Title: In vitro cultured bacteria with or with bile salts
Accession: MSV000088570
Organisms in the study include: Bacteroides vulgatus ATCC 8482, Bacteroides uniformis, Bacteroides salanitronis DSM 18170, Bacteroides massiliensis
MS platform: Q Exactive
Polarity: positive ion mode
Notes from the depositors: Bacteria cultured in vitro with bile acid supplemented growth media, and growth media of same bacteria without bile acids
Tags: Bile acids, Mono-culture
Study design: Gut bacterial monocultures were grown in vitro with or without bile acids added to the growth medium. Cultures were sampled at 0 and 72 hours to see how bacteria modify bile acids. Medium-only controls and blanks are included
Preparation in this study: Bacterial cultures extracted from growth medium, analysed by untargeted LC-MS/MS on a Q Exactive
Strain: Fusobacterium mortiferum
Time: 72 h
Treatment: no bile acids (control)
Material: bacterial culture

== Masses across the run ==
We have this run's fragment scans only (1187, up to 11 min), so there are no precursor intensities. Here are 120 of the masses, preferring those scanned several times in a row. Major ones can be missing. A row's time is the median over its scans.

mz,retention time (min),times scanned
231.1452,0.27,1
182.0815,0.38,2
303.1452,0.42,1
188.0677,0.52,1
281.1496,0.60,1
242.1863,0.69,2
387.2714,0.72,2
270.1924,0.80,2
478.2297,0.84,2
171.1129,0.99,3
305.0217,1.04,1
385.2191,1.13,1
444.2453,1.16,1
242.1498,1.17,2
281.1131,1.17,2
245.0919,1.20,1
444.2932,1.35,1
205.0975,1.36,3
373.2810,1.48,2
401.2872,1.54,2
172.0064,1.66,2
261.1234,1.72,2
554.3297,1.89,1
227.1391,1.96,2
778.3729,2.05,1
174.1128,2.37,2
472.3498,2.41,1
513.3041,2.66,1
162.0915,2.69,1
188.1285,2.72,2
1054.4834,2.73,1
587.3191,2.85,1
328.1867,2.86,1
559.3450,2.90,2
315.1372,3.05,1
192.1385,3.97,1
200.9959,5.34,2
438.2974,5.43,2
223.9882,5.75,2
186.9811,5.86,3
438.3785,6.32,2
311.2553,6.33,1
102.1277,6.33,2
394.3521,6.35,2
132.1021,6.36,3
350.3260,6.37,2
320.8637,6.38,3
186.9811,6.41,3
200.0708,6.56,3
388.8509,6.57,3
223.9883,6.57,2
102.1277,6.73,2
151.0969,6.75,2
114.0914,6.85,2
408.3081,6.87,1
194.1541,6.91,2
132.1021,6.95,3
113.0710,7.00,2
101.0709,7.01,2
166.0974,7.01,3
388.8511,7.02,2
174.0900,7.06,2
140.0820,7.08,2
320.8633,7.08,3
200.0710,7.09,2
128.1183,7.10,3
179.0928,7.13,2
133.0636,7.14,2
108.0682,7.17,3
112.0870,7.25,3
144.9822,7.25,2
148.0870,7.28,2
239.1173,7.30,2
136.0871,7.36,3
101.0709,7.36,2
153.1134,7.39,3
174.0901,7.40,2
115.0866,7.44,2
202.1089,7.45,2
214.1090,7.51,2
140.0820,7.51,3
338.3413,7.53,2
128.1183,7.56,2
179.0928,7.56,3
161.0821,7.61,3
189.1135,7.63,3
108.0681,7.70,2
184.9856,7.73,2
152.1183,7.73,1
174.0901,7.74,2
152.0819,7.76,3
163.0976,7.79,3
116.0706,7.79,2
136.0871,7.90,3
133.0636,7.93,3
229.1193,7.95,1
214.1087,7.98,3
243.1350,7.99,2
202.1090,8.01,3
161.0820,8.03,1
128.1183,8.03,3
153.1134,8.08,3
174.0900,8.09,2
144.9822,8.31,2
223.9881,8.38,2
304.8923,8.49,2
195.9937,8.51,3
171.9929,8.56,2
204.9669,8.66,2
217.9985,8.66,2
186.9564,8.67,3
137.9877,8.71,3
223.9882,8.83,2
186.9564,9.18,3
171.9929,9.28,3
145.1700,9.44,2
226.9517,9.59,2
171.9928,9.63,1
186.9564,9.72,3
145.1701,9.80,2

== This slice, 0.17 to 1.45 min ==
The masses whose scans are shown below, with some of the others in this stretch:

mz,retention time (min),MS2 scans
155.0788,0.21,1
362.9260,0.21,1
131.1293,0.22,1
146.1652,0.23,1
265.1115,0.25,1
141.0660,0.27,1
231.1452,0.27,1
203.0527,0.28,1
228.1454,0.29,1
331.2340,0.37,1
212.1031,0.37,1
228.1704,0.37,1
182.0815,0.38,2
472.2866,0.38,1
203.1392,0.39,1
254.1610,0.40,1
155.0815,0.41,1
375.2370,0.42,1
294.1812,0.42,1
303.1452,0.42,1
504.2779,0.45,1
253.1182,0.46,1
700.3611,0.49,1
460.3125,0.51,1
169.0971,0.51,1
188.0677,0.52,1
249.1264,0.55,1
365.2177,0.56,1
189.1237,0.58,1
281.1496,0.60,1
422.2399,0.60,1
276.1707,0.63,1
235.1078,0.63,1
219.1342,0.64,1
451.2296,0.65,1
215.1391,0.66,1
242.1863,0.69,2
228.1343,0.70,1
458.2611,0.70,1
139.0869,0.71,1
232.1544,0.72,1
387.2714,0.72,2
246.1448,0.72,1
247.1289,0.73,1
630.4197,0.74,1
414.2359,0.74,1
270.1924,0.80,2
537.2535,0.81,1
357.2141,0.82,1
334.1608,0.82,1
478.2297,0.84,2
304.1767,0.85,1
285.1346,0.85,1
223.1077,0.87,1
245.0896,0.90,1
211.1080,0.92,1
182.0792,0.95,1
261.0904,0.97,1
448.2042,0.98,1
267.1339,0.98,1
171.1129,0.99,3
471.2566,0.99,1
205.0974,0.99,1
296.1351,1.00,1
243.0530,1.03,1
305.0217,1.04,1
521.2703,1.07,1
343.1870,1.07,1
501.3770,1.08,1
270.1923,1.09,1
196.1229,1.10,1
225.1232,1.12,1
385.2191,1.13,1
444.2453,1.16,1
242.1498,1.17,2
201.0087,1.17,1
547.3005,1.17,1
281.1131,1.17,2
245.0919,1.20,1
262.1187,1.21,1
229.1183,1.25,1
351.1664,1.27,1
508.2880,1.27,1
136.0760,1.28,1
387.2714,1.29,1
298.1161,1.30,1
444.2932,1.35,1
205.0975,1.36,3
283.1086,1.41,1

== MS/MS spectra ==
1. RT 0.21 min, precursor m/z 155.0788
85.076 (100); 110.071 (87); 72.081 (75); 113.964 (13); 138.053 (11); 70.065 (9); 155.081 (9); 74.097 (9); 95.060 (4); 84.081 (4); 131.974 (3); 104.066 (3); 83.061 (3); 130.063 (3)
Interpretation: [M+Na]+ of C5H12N2O2; best candidate, uncertain: Ornithine, NCCCC(N)C(=O)O. This spectrum alone may not be enough to confirm it.
Peaks: m/z 138.053 C5H9NNaO2+ loss of NH3; m/z 95.060 C5H7N2+; m/z 85.076 C4H9N2+ loss of CH3NaO2; m/z 74.097 C4H12N+ loss of CNNaO2; m/z 72.081 C4H10N+ loss of CH2NNaO2; m/z 70.065 C4H8N+ loss of CH4NNaO2
Possible structures for C5H12N2O2 [M+Na]+ (probability): 0.65 Ornithine, NCCCC(N)C(=O)O; 0.35 none of these

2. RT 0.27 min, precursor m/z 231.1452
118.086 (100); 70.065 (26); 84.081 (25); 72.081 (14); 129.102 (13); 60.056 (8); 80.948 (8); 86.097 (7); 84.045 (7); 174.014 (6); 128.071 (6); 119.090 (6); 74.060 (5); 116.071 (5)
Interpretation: Ion formula probably C9H19N4O3+. Likely class: Carboxylic acids and derivatives.
Peaks: m/z 129.102 C6H13N2O+; m/z 128.071 C6H10NO2+; m/z 118.086 C5H12NO2+; m/z 116.071 C5H10NO2+; m/z 86.097 C5H12N+; m/z 84.081 C5H10N+; m/z 84.045 C4H6NO+; m/z 74.060 C3H8NO+; m/z 72.081 C4H10N+; m/z 70.065 C4H8N+

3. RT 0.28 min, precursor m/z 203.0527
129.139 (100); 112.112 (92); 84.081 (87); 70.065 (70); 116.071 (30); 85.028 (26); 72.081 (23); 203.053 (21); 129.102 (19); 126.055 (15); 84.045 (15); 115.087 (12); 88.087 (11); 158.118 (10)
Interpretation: Small ions: 126.055 C6H8NO2+, 84.045 C4H6NO+. No formula scored well. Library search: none.

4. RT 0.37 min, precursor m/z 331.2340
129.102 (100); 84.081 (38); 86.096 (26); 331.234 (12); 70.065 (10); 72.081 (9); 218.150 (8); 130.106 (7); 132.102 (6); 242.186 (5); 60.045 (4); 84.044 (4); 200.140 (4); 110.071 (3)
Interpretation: [M+H]+ of C15H30N4O4; a weak lead is Lys-Ala-Leu, CC(C)CC(NC(=O)C(C)NC(=O)C(N)CCCCN)C(=O)O or something close to it. Likely class: Polypeptides.
Peaks: m/z 331.234 precursor; m/z 242.186 C12H24N3O2+ loss of C3H7NO2; m/z 218.150 C9H20N3O3+; m/z 132.102 C6H14NO2+; m/z 129.102 C6H13N2O+; m/z 86.096 C5H12N+; m/z 84.081 C5H10N+; m/z 72.081 C4H10N+; m/z 70.065 C4H8N+

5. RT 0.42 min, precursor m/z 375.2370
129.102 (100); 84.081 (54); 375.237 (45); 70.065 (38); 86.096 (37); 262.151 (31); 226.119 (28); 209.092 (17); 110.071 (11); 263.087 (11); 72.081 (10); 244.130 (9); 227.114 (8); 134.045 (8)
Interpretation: Small ions: 129.102 C6H13N2O+, 110.071 C5H8N3+, 86.096 C5H12N+, 84.081 C5H10N+, 72.081 C4H10N+, 70.065 C4H8N+. Often a marker: 86.096 (leucine or isoleucine immonium), 84.081 (lysine or pipecolate immonium), 70.065 (proline immonium); isomers are possible. No formula scored well. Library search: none. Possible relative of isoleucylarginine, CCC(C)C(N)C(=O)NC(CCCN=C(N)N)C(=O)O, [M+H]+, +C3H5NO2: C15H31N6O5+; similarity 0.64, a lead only.

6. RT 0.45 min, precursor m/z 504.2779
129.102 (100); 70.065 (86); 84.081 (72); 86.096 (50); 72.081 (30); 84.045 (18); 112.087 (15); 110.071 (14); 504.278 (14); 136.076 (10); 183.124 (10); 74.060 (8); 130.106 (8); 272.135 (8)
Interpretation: Small ions: 136.076 C8H10NO+, 129.102 C6H13N2O+, 112.087 C5H10N3+, 110.071 C5H8N3+, 86.096 C5H12N+, 84.081 C5H10N+, 84.045 C4H6NO+, 74.060 C3H8NO+, 72.081 C4H10N+, 70.065 C4H8N+. Often a marker: 86.096 (leucine or isoleucine immonium), 84.081 (lysine or pipecolate immonium), 84.045 (glutamate or glutamine fragment); isomers are possible. No formula scored well. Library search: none.

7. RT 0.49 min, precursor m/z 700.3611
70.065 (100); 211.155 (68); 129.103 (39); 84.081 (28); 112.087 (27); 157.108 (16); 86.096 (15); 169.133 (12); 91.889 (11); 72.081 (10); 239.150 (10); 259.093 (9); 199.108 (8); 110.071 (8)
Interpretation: Small ions: 157.108 C6H13N4O+, 129.103 C6H13N2O+, 112.087 C5H10N3+, 110.071 C5H8N3+, 86.096 C5H12N+, 84.081 C5H10N+, 72.081 C4H10N+, 70.065 C4H8N+. Often a marker: 86.096 (leucine or isoleucine immonium), 84.081 (lysine or pipecolate immonium), 70.065 (proline immonium); isomers are possible. Formula candidates: C28H54N5O15+, score 0.09. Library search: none.

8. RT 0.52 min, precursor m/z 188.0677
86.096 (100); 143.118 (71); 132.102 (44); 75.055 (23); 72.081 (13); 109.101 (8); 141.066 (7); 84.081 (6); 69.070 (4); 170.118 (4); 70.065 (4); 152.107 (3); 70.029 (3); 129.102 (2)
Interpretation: Ion formula probably C6H10N3O4+. May be an in-source fragment. Much of the strong signal is not assigned to this ion.

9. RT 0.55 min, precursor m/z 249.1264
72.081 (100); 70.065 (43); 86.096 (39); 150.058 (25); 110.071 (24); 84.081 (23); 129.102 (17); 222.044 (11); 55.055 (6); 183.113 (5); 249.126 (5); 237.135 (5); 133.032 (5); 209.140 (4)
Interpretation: Ion formula probably C10H21N2O3S+. This spectrum alone may not be enough to confirm it.
Peaks: m/z 249.126 precursor; m/z 183.113 C9H15N2O2+; m/z 150.058 C5H12NO2S+ loss of C5H9NO; m/z 133.032 C5H9O2S+; m/z 129.102 C6H13N2O+; m/z 86.096 C5H12N+; m/z 84.081 C5H10N+; m/z 72.081 C4H10N+; m/z 70.065 C4H8N+; m/z 55.055 C4H7+
Possible structures for C10H20N2O3S [M+H]+ (probability): 0.28 met-val, CSCCC(N)C(=O)NC(C(=O)O)C(C)C; 0.72 none of these

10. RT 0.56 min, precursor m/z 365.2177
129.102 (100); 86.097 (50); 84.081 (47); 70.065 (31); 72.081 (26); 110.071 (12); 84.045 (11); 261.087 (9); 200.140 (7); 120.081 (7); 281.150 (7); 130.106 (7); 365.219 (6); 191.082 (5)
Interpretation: C18H29N4O4+; most likely C18H28N4O4 as [M+H]+. No structure assigned.
Peaks: m/z 365.219 precursor; m/z 281.150 C14H21N2O4+ loss of C4H8N2; m/z 200.140 C9H18N3O2+; m/z 191.082 C10H11N2O2+; m/z 129.102 C6H13N2O+; m/z 120.081 C8H10N+; m/z 110.071 C5H8N3+; m/z 86.097 C5H12N+; m/z 84.081 C5H10N+; m/z 84.045 C4H6NO+; m/z 72.081 C4H10N+; m/z 70.065 C4H8N+
Possible structures for C18H28N4O4 [M+H]+ (probability): 0.05 Ala-Lys-Phe, CC(N)C(=O)NC(CCCCN)C(=O)NC(Cc1ccccc1)C(=O)O; 0.05 Lys-Ala-Phe, CC(NC(=O)C(N)CCCCN)C(=O)NC(Cc1ccccc1)C(=O)O; 0.04 Phe-Ala-Lys, CC(NC(=O)C(N)Cc1ccccc1)C(=O)NC(CCCCN)C(=O)O; 0.03 alanylphenylalanyllysine, CC(N)C(=O)NC(Cc1ccccc1)C(=O)NC(CCCCN)C(=O)O; 0.83 none of these

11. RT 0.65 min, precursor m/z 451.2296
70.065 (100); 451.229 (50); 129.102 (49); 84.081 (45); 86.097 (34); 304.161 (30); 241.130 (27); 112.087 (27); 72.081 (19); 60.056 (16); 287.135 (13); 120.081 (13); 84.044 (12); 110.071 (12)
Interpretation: [M+H]+ of C20H30N6O6; a weak lead is Arg-Glu-Phe, NC(N)=NCCCC(N)C(=O)NC(CCC(=O)O)C(=O)NC(Cc1ccccc1)C(=O)O or something close to it.
Peaks: m/z 451.229 precursor; m/z 304.161 C11H22N5O5+; m/z 287.135 C11H19N4O5+; m/z 241.130 C10H17N4O3+; m/z 129.102 C6H13N2O+; m/z 120.081 C8H10N+; m/z 112.087 C5H10N3+; m/z 110.071 C5H8N3+; m/z 86.097 C5H12N+; m/z 84.081 C5H10N+; m/z 84.044 C4H6NO+; m/z 72.081 C4H10N+; m/z 70.065 C4H8N+
Possible structures for C20H30N6O6 [M+H]+ (probability): 0.32 Arg-Glu-Phe, NC(N)=NCCCC(N)C(=O)NC(CCC(=O)O)C(=O)NC(Cc1ccccc1)C(=O)O; 0.68 none of these

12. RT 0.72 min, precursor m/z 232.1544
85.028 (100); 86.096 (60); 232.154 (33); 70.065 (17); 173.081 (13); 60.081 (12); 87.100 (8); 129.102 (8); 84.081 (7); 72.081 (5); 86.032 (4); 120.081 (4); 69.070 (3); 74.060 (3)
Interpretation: [M+H]+ of CAR 4:0, C11H21NO4 (rule-based lipid annotation).
Peaks: m/z 232.154 precursor; m/z 173.081 C8H13O4+ loss of C3H9N; m/z 86.096 C5H12N+; m/z 85.028 C4H5O2+; m/z 84.081 C5H10N+; m/z 72.081 C4H10N+; m/z 70.065 C4H8N+; m/z 60.081 C3H10N+

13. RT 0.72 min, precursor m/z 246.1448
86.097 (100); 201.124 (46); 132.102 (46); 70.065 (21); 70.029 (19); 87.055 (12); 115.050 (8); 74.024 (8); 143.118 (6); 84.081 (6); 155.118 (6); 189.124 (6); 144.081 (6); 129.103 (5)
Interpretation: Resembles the [M+H]+ spectrum of aspartylleucine (CC(C)CC(NC(=O)C(N)CC(=O)O)C(=O)O, m/z 247.1288); the precursor differs by +HN -O. (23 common, 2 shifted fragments) So [M+H]+ of C10H19N3O4. The formula is firmer than the structure.
Peaks: m/z 201.124 C9H17N2O3+ loss of CH3NO; m/z 189.124 C8H17N2O3+ loss of C2H3NO; m/z 155.118 C8H15N2O+ loss of C2H5NO3; m/z 143.118 C7H15N2O+; m/z 132.102 C6H14NO2+; m/z 129.103 C6H13N2O+; m/z 115.050 C4H7N2O2+; m/z 87.055 C3H7N2O+; m/z 86.097 C5H12N+; m/z 84.081 C5H10N+; m/z 70.065 C4H8N+; m/z 70.029 C3H4NO+

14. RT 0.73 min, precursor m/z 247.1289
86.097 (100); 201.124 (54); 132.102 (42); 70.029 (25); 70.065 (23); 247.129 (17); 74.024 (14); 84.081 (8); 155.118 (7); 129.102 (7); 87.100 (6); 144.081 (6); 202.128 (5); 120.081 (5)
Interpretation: C10H19N2O5+; most likely C10H18N2O5 as [M+H]+. No structure assigned.
Peaks: m/z 247.129 precursor; m/z 201.124 C9H17N2O3+ loss of CH2O2; m/z 155.118 C8H15N2O+ loss of C2H4O4; m/z 132.102 C6H14NO2+; m/z 129.102 C6H13N2O+; m/z 120.081 C8H10N+; m/z 86.097 C5H12N+; m/z 84.081 C5H10N+; m/z 74.024 C2H4NO2+; m/z 70.065 C4H8N+; m/z 70.029 C3H4NO+
Possible structures for C10H18N2O5 [M+H]+ (probability): 0.43 beta-Aspartylleucine, CC(C)CC(NC(=O)CC(N)C(=O)O)C(=O)O; 0.03 Asp-Ile, CCC(C)C(NC(=O)C(N)CC(=O)O)C(=O)O; 0.54 none of these

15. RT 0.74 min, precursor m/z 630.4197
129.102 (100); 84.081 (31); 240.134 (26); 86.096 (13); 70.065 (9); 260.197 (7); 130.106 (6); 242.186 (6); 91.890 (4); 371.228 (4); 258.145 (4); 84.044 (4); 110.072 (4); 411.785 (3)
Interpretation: [M+H]+ of C29H55N7O8; a weak lead is CC(C)CC(N)C(=O)NC(CCCCN)C(=O)NC(CCC(=O)O)C(=O)NC(CCCCN)C(=O)NC(CC(C)C)C(=O)O or something close to it.
Peaks: m/z 260.197 C12H26N3O3+; m/z 242.186 C12H24N3O2+; m/z 240.134 C11H18N3O3+; m/z 129.102 C6H13N2O+; m/z 86.096 C5H12N+; m/z 84.081 C5H10N+; m/z 70.065 C4H8N+

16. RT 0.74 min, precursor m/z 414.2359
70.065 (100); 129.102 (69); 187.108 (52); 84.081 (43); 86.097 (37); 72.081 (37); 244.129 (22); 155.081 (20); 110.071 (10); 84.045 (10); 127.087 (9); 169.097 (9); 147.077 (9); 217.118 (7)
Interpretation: C18H32N5O6+; most likely C18H31N5O6 as [M+H]+. No structure assigned.
Peaks: m/z 244.129 C10H18N3O4+; m/z 217.118 C9H17N2O4+; m/z 187.108 C8H15N2O3+; m/z 169.097 C8H13N2O2+; m/z 155.081 C7H11N2O2+; m/z 147.077 C5H11N2O3+; m/z 129.102 C6H13N2O+; m/z 127.087 C6H11N2O+; m/z 110.071 C5H8N3+; m/z 86.097 C5H12N+; m/z 84.081 C5H10N+; m/z 84.045 C4H6NO+; m/z 72.081 C4H10N+; m/z 70.065 C4H8N+

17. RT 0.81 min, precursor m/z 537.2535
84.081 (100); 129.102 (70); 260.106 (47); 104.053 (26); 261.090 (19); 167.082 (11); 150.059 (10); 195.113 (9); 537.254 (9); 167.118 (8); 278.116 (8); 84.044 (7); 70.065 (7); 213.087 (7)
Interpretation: Small ions: 167.118 C9H15N2O+, 129.102 C6H13N2O+, 84.081 C5H10N+, 84.044 C4H6NO+, 70.065 C4H8N+. Often a marker: 84.081 (lysine or pipecolate immonium); isomers are possible. No formula scored well. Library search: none.

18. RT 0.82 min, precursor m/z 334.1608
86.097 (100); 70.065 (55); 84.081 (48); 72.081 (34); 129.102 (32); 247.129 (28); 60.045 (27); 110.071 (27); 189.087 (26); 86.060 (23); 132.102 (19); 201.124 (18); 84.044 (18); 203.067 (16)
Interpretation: C13H24N3O7+; most likely C13H23N3O7 as [M+H]+. No structure assigned.
Peaks: m/z 247.129 C10H19N2O5+ loss of C3H5NO2; m/z 203.067 C7H11N2O5+; m/z 201.124 C9H17N2O3+; m/z 189.087 C7H13N2O4+; m/z 132.102 C6H14NO2+; m/z 129.102 C6H13N2O+; m/z 110.071 C5H8N3+; m/z 86.097 C5H12N+; m/z 86.060 C4H8NO+; m/z 84.081 C5H10N+; m/z 84.044 C4H6NO+; m/z 72.081 C4H10N+; m/z 70.065 C4H8N+; m/z 60.045 C2H6NO+
Possible structures for C13H23N3O7 [M+H]+ (probability): 0.20 Ser-Asp-Ile, CCC(C)C(NC(=O)C(CC(=O)O)NC(=O)C(N)CO)C(=O)O; 0.15 Ile-Asp-Ser, CCC(C)C(N)C(=O)NC(CC(=O)O)C(=O)NC(CO)C(=O)O; 0.08 Ser-Asp-Leu, CC(C)CC(NC(=O)C(CC(=O)O)NC(=O)C(N)CO)C(=O)O; 0.07 Asp-Ser-Ile, CCC(C)C(NC(=O)C(CO)NC(=O)C(N)CC(=O)O)C(=O)O; 0.05 Leu-Asp-Ser, CC(C)CC(N)C(=O)NC(CC(=O)O)C(=O)NC(CO)C(=O)O; 0.45 none of these

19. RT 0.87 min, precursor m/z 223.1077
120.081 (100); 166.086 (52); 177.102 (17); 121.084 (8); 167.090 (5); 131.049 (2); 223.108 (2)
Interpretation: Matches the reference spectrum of Glycyl-L-phenylalanine. Formula C11H14N2O3, ion [M+H]+, structure NCC(=O)NC(Cc1ccccc1)C(=O)O. (Organic acids and derivatives > Carboxylic acids and derivatives).
Peaks: m/z 223.108 precursor; m/z 177.102 C10H13N2O+ loss of CH2O2; m/z 166.086 C9H12NO2+ from *NC(Cc1ccccc1)C(=O)O; m/z 131.049 C9H7O+ loss of C2H8N2O2; m/z 120.081 C8H10N+ phenylalanine immonium

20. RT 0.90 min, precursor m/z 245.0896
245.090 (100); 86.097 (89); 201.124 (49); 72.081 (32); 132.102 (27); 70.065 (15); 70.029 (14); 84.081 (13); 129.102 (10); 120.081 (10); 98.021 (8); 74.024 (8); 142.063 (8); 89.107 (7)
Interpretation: Comes out with scan 19, and together they fit one molecule, C11H14N2O3, as [M+H]+ there and [M+Na]+ here. That would make the ion C11H14N2NaO3+.
Peaks: m/z 245.090 precursor; m/z 142.063 C8H9NNa+; m/z 120.081 C8H10N+; m/z 98.021 C2H5NNaO2+; m/z 86.097 C5H12N+; m/z 84.081 C5H10N+; m/z 74.024 C2H4NO2+; m/z 72.081 C4H10N+; m/z 70.065 C4H8N+; m/z 70.029 C3H4NO+

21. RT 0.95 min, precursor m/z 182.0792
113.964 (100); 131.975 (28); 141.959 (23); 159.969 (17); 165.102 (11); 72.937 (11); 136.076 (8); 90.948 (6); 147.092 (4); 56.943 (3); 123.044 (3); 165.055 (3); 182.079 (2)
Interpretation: No formula scored well. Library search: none.

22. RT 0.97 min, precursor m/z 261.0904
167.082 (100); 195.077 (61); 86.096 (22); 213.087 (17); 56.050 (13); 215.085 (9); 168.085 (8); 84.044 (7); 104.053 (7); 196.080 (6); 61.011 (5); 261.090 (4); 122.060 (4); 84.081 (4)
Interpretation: C10H17N2O4S+; most likely C10H16N2O4S as [M+H]+. No structure assigned.
Peaks: m/z 261.090 precursor; m/z 215.085 C9H15N2O2S+ loss of CH2O2; m/z 213.087 C9H13N2O4+ loss of CH4S; m/z 195.077 C9H11N2O3+; m/z 167.082 C8H11N2O2+ loss of C2H6O2S; m/z 122.060 C7H8NO+; m/z 104.053 C4H10NS+; m/z 86.096 C5H12N+; m/z 84.044 C4H6NO+; m/z 61.011 C2H5S+; m/z 56.050 C3H6N+
Possible structures for C10H16N2O4S [M+H]+ (probability): 0.17 CSCCC1NC(=O)C(CCC(=O)O)NC1=O (in silico); 0.83 none of these

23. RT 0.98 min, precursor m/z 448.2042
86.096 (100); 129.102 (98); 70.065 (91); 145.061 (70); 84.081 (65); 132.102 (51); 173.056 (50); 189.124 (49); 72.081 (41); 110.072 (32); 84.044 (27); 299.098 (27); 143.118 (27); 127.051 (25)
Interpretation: C17H30N5O9+; most likely C17H29N5O9 as [M+H]+. No structure assigned.
Peaks: m/z 299.098 C11H15N4O6+; m/z 189.124 C8H17N2O3+; m/z 173.056 C6H9N2O4+; m/z 145.061 C5H9N2O3+; m/z 143.118 C7H15N2O+; m/z 132.102 C6H14NO2+; m/z 129.102 C6H13N2O+; m/z 127.051 C5H7N2O2+; m/z 110.072 C5H8N3+; m/z 86.096 C5H12N+; m/z 84.081 C5H10N+; m/z 84.044 C4H6NO+; m/z 72.081 C4H10N+; m/z 70.065 C4H8N+

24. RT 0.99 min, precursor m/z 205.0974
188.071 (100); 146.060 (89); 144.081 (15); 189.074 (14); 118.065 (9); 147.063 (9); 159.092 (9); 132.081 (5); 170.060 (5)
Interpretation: Putatively Tryptophan (C11H12N2O2, [M+H]+): NC(Cc1c[nH]c2ccccc12)C(=O)O The isomer O=C(O)CNCc1c[nH]c2ccccc12 fits about as well. (Indoles and derivatives).
Peaks: m/z 188.071 C11H10NO2+ loss of NH3; m/z 170.060 C11H8NO+ loss of H2O + NH3; m/z 159.092 C10H11N2+ loss of CH2O2; m/z 146.060 C9H8NO+ loss of C2H5NO; m/z 144.081 C10H10N+ loss of CH3NO2; m/z 132.081 C9H10N+ loss of C2H3NO2; m/z 118.065 C8H8N+ loss of C3H5NO2

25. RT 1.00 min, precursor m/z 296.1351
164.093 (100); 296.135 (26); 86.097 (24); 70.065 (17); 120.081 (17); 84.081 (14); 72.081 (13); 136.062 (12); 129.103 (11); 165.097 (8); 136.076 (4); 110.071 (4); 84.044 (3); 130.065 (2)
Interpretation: [M+H]+ of C12H17N5O4; a weak lead is N6,N6-Dimethyladenosine, CN(C)c1ncnc2c1ncn2C1OC(CO)C(O)C1O or something close to it.
Peaks: m/z 296.135 precursor; m/z 164.093 C7H10N5+; m/z 136.076 C8H10NO+; m/z 136.062 C5H6N5+; m/z 129.103 C6H13N2O+; m/z 120.081 C8H10N+; m/z 86.097 C5H12N+; m/z 84.081 C5H10N+; m/z 72.081 C4H10N+; m/z 70.065 C4H8N+

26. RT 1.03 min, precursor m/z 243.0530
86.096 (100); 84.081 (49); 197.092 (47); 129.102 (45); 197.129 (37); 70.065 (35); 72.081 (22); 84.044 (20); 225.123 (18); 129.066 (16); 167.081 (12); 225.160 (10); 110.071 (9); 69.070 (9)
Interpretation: Comes out with scan 24, and the two masses fit one molecule, C11H12N2O2, as [M+H]+ there and [M+K]+ here. So this ion is probably C11H12KN2O2+.

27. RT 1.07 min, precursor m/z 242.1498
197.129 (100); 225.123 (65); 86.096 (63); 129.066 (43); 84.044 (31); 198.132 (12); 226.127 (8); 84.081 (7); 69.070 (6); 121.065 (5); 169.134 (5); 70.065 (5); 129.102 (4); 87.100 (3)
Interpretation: [M+H]+ of C11H19N3O3; a weak lead is CC(C)CC1NC(=O)C(CCC(N)=O)NC1=O or something close to it.
Peaks: m/z 225.123 C11H17N2O3+ loss of NH3; m/z 197.129 C10H17N2O2+ loss of CH3NO; m/z 169.134 C9H17N2O+ loss of C2H3NO2; m/z 129.102 C6H13N2O+; m/z 129.066 C5H9N2O2+; m/z 121.065 C8H9O+; m/z 86.096 C5H12N+; m/z 84.081 C5H10N+; m/z 84.044 C4H6NO+; m/z 70.065 C4H8N+; m/z 69.070 C5H9+

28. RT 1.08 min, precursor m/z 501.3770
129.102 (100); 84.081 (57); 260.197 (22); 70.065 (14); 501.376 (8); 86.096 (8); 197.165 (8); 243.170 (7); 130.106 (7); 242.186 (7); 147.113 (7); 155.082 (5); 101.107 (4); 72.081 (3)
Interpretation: The ion is C24H49N6O5+. Likely class: Polypeptides.
Peaks: m/z 501.376 precursor; m/z 260.197 C12H26N3O3+; m/z 243.170 C12H23N2O3+; m/z 242.186 C12H24N3O2+; m/z 197.165 C11H21N2O+; m/z 155.082 C7H11N2O2+; m/z 147.113 C6H15N2O2+; m/z 129.102 C6H13N2O+; m/z 101.107 C5H13N2+; m/z 86.096 C5H12N+; m/z 84.081 C5H10N+; m/z 70.065 C4H8N+

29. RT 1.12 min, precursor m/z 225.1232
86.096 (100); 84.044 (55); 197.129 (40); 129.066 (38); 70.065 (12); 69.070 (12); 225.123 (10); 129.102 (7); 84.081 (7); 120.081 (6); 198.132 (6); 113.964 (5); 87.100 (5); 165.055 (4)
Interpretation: Comes out with scan 27, and the two masses fit one molecule, C11H19N3O3, as [M+H]+ there and [M+H-NH3]+ here. That would make the ion C11H17N2O3+.
Peaks: m/z 225.123 precursor; m/z 197.129 C10H17N2O2+ loss of CO; m/z 165.055 C9H9O3+ loss of C2H8N2; m/z 129.102 C6H13N2O+ loss of C5H4O2; m/z 129.066 C5H9N2O2+ loss of C6H8O; m/z 120.081 C8H10N+; m/z 86.096 C5H12N+; m/z 84.081 C5H10N+; m/z 84.044 C4H6NO+; m/z 70.065 C4H8N+; m/z 69.070 C5H9+

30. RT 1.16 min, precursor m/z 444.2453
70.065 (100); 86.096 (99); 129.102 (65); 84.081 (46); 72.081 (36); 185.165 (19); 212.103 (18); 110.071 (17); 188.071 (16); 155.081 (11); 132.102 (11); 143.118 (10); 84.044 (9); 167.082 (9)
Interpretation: C19H34N5O7+; most likely C19H33N5O7 as [M+H]+. No structure assigned.
Peaks: m/z 212.103 C9H14N3O3+; m/z 188.071 C11H10NO2+; m/z 185.165 C10H21N2O+; m/z 167.082 C8H11N2O2+; m/z 155.081 C7H11N2O2+; m/z 143.118 C7H15N2O+; m/z 132.102 C6H14NO2+; m/z 129.102 C6H13N2O+; m/z 110.071 C5H8N3+; m/z 86.096 C5H12N+; m/z 84.081 C5H10N+; m/z 84.044 C4H6NO+; m/z 72.081 C4H10N+; m/z 70.065 C4H8N+

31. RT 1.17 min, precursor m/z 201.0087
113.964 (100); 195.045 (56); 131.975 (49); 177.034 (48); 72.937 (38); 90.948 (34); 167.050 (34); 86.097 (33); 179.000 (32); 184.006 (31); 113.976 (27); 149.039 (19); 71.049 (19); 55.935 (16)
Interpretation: Probably not a sample metabolite as such: iron adduct ion, FeC7H10N2Na+.

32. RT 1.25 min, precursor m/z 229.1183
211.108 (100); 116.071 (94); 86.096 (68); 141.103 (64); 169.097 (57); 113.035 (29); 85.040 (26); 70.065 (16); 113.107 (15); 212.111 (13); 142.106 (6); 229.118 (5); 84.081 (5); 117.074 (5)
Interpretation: C10H17N2O4+; most likely C10H16N2O4 as [M+H]+. No structure assigned. Likely class: Carboxylic acids and derivatives.
Peaks: m/z 229.118 precursor; m/z 211.108 C10H15N2O3+ loss of H2O; m/z 169.097 C8H13N2O2+ loss of C2H4O2; m/z 141.103 C7H13N2O+ loss of C3H4O3; m/z 116.071 C5H10NO2+; m/z 113.107 C6H13N2+; m/z 113.035 C4H5N2O2+; m/z 86.096 C5H12N+; m/z 85.040 C3H5N2O+; m/z 84.081 C5H10N+; m/z 70.065 C4H8N+
Possible structures for C10H16N2O4 [M+H]+ (probability): 0.17 CC(C)CC1NC(=O)C(CC(=O)O)NC1=O; 0.04 2-(5-butan-2-yl-3,6-dioxopiperazin-2-yl)acetic acid, CCC(C)C1NC(=O)C(CC(=O)O)NC1=O (in silico); 0.79 none of these

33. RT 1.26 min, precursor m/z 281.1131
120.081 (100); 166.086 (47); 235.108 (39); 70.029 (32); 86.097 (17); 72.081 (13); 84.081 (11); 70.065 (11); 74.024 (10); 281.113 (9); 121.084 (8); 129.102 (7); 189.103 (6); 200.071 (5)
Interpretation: C13H16N2O5, [M+H]+: Asp-Phe or an isomer (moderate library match). NC(CC(=O)O)C(O)=NC(Cc1ccccc1)C(=O)O. Compound class: Carboxylic acids and derivatives.
Peaks: m/z 281.113 precursor; m/z 235.108 C12H15N2O3+ loss of CH2O2; m/z 200.071 C12H10NO2+; m/z 166.086 C9H12NO2+; m/z 120.081 C8H10N+; m/z 70.029 C3H4NO+

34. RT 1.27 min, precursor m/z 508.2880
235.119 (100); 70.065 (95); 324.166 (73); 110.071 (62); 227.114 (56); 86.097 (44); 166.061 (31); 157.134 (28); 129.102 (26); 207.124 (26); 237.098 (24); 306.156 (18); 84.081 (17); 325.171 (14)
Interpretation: C23H38N7O6+; most likely C23H37N7O6 as [M+H]+. No structure assigned. Likely class: Polypeptides.
Peaks: m/z 324.166 C14H22N5O4+; m/z 306.156 C14H20N5O3+; m/z 237.098 C10H13N4O3+; m/z 227.114 C9H15N4O3+; m/z 207.124 C10H15N4O+; m/z 166.061 C7H8N3O2+; m/z 157.134 C8H17N2O+; m/z 129.102 C6H13N2O+; m/z 110.071 C5H8N3+; m/z 86.097 C5H12N+; m/z 84.081 C5H10N+; m/z 70.065 C4H8N+
Possible structures for C23H37N7O6 [M+H]+ (probability): 0.28 CC(C)CC(NC(=O)C(C)N)C(=O)N1CCCC1C(=O)NC(Cc1c[nH]cn1)C(=O)NC(C)C(=O)O; 0.08 CCC(C)C(NC(=O)C(C)N)C(=O)N1CCCC1C(=O)NC(Cc1cnc[nH]1)C(=O)NC(C)C(=O)O (in silico); 0.64 none of these

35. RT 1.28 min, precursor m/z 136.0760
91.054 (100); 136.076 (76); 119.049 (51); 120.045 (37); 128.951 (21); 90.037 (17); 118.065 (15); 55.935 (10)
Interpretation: The ion is C8H10NO+.
Peaks: m/z 136.076 precursor; m/z 120.045 C7H6NO+ loss of CH4; m/z 119.049 C8H7O+ loss of NH3; m/z 118.065 C8H8N+ loss of H2O; m/z 91.054 C7H7+ loss of CH3NO

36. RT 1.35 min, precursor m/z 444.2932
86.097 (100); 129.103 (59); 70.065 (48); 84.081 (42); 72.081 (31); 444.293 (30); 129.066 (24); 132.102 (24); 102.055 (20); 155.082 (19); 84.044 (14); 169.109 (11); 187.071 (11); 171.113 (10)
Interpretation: Small ions: 169.109 C7H13N4O+, 155.082 C7H11N2O2+, 132.102 C6H14NO2+, 129.103 C6H13N2O+, 129.066 C5H9N2O2+, 102.055 C4H8NO2+, 86.097 C5H12N+, 84.081 C5H10N+, 84.044 C4H6NO+, 72.081 C4H10N+, 70.065 C4H8N+. Often a marker: 86.097 (leucine or isoleucine immonium), 84.081 (lysine or pipecolate immonium), 70.065 (proline immonium); isomers are possible. No formula scored well. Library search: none.

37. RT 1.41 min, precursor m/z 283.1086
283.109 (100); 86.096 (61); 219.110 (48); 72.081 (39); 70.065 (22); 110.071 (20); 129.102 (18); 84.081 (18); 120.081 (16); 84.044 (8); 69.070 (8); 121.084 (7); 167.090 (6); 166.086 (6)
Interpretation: C11H20N2NaO3S+; most likely C11H20N2O3S as [M+Na]+. No structure assigned. Likely class: Carboxylic acids and derivatives. This ion alone may not settle the call.
Peaks: m/z 283.109 precursor; m/z 219.110 C10H16N2NaO2+ loss of CH4OS; m/z 167.090 C10H15S+; m/z 166.086 C9H12NO2+; m/z 129.102 C6H13N2O+; m/z 120.081 C8H10N+; m/z 86.096 C5H12N+; m/z 84.081 C5H10N+; m/z 84.044 C4H6NO+; m/z 72.081 C4H10N+; m/z 70.065 C4H8N+; m/z 69.070 C5H9+

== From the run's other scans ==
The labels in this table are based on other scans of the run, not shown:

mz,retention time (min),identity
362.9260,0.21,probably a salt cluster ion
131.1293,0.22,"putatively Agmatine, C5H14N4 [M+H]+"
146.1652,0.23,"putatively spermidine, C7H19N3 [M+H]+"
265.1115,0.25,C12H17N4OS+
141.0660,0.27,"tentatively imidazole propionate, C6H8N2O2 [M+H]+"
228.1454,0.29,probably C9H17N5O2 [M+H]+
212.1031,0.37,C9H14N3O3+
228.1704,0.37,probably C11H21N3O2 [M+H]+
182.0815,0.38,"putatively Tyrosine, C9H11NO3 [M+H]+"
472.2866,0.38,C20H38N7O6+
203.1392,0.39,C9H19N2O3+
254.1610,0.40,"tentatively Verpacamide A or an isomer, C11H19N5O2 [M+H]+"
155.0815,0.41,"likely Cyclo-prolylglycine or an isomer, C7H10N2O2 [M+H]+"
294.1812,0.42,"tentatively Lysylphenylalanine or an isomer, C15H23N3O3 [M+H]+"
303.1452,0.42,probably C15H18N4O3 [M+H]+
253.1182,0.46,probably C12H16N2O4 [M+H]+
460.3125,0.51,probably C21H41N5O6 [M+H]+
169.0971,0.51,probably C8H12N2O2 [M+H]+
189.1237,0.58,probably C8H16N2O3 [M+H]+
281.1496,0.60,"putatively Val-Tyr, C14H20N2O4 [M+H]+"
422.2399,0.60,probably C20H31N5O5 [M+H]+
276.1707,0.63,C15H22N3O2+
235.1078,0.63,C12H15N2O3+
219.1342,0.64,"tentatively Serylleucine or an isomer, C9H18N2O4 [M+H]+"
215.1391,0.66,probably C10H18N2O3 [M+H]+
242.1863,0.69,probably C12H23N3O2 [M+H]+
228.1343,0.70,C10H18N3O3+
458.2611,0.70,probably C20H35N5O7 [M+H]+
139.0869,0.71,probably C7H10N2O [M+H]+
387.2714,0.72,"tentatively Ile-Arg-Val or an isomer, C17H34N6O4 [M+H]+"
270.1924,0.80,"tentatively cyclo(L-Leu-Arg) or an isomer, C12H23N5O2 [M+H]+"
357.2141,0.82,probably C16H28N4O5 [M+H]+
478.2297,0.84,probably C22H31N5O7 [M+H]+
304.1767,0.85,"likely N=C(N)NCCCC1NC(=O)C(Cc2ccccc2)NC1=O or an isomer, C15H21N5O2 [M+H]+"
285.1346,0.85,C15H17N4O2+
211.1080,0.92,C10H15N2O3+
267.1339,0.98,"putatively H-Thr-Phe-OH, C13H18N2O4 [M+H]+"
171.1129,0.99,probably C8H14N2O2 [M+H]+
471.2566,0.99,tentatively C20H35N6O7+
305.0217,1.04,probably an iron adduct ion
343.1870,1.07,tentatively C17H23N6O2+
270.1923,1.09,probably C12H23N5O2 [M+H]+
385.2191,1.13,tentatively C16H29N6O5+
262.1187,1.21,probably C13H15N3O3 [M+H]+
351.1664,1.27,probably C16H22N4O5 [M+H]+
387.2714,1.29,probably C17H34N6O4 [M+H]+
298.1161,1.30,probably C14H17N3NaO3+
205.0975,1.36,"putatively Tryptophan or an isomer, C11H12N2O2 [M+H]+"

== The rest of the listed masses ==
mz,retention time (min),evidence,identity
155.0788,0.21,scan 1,"tentatively Ornithine, C5H12N2O2 [M+Na]+"
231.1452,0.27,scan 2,tentatively C9H19N4O3+
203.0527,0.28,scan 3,no label
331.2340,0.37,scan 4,"tentatively Lys-Ala-Leu or an isomer, C15H30N4O4 [M+H]+"
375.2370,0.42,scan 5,no label
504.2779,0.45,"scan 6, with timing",probably [M+2Na-H]+ of the molecule that gives 460.3125 (C21H41N5O6)
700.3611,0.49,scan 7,no label
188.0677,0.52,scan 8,tentatively C6H10N3O4+ (the spectrum may be mixed)
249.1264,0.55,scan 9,tentatively C10H21N2O3S+
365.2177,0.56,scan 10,probably C18H28N4O4 [M+H]+
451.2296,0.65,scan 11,"tentatively Arg-Glu-Phe or an isomer, C20H30N6O6 [M+H]+"
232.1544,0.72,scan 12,"CAR 4:0, C11H21NO4 [M+H]+"
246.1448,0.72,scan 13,probably C10H19N3O4 [M+H]+
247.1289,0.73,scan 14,probably C10H18N2O5 [M+H]+
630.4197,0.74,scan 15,"tentatively CC(C)CC(N)C(=O)NC(CCCCN)C(=O)NC(CCC(=O)O)C(=O)NC(CCCCN)C(=O)NC(CC(C)C)C(=O)O or an isomer, C29H55N7O8 [M+H]+"
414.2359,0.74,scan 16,probably C18H31N5O6 [M+H]+
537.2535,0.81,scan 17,no label
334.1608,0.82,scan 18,probably C13H23N3O7 [M+H]+
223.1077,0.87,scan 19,"putatively Glycyl-L-phenylalanine, C11H14N2O3 [M+H]+"
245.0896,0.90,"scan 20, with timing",probably [M+Na]+ of the molecule that gives 223.1077 (putatively Glycyl-L-phenylalanine)
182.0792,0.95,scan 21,no label
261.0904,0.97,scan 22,probably C10H16N2O4S [M+H]+
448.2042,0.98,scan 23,probably C17H29N5O9 [M+H]+
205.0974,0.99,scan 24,"putatively Tryptophan or an isomer, C11H12N2O2 [M+H]+"
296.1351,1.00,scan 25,"tentatively N6,N6-Dimethyladenosine or an isomer, C12H17N5O4 [M+H]+"
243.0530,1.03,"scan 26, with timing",probably [M+K]+ of the molecule that gives 205.0974 (putatively Tryptophan or an isomer)
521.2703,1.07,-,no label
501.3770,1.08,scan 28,C24H49N6O5+
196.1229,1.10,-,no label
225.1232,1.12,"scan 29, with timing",probably [M+H-NH3]+ of the molecule that gives 242.1498 (tentatively CC(C)CC1NC(=O)C(CCC(N)=O)NC1=O or an isomer)
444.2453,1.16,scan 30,probably C19H33N5O7 [M+H]+
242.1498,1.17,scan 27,"tentatively CC(C)CC1NC(=O)C(CCC(N)=O)NC1=O or an isomer, C11H19N3O3 [M+H]+"
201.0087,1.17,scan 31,probably an iron adduct ion
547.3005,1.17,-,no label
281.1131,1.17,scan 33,"tentatively Asp-Phe or an isomer, C13H16N2O5 [M+H]+"
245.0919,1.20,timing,probably [M+H-2H2O]+ of the molecule that gives 281.1131 (tentatively Asp-Phe or an isomer)
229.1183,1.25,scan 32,probably C10H16N2O4 [M+H]+
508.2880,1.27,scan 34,probably C23H37N7O6 [M+H]+
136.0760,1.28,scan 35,C8H10NO+
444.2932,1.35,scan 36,no label
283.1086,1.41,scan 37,probably C11H20N2O3S [M+Na]+

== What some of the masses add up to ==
- At 0.51 min, 2 masses probably come from one molecule, C21H41N5O6: 460.3125 [M+H]+ and 504.2779 [M+2Na-H]+.
- At 0.87 min, 2 masses probably come from one molecule, putatively Glycyl-L-phenylalanine (C11H14N2O3): 223.1077 [M+H]+ and 245.0896 [M+Na]+.
- At 0.99 min, 2 masses probably come from one molecule, putatively Tryptophan or an isomer (C11H12N2O2): 205.0974 [M+H]+ and 243.0530 [M+K]+.
- At 1.17 min, 2 masses probably come from one molecule, tentatively CC(C)CC1NC(=O)C(CCC(N)=O)NC1=O or an isomer (C11H19N3O3): 242.1498 [M+H]+ and 225.1232 [M+H-NH3]+.
- At 1.17 min, 2 masses probably come from one molecule, tentatively Asp-Phe or an isomer (C13H16N2O5): 281.1131 [M+H]+ and 245.0919 [M+H-2H2O]+.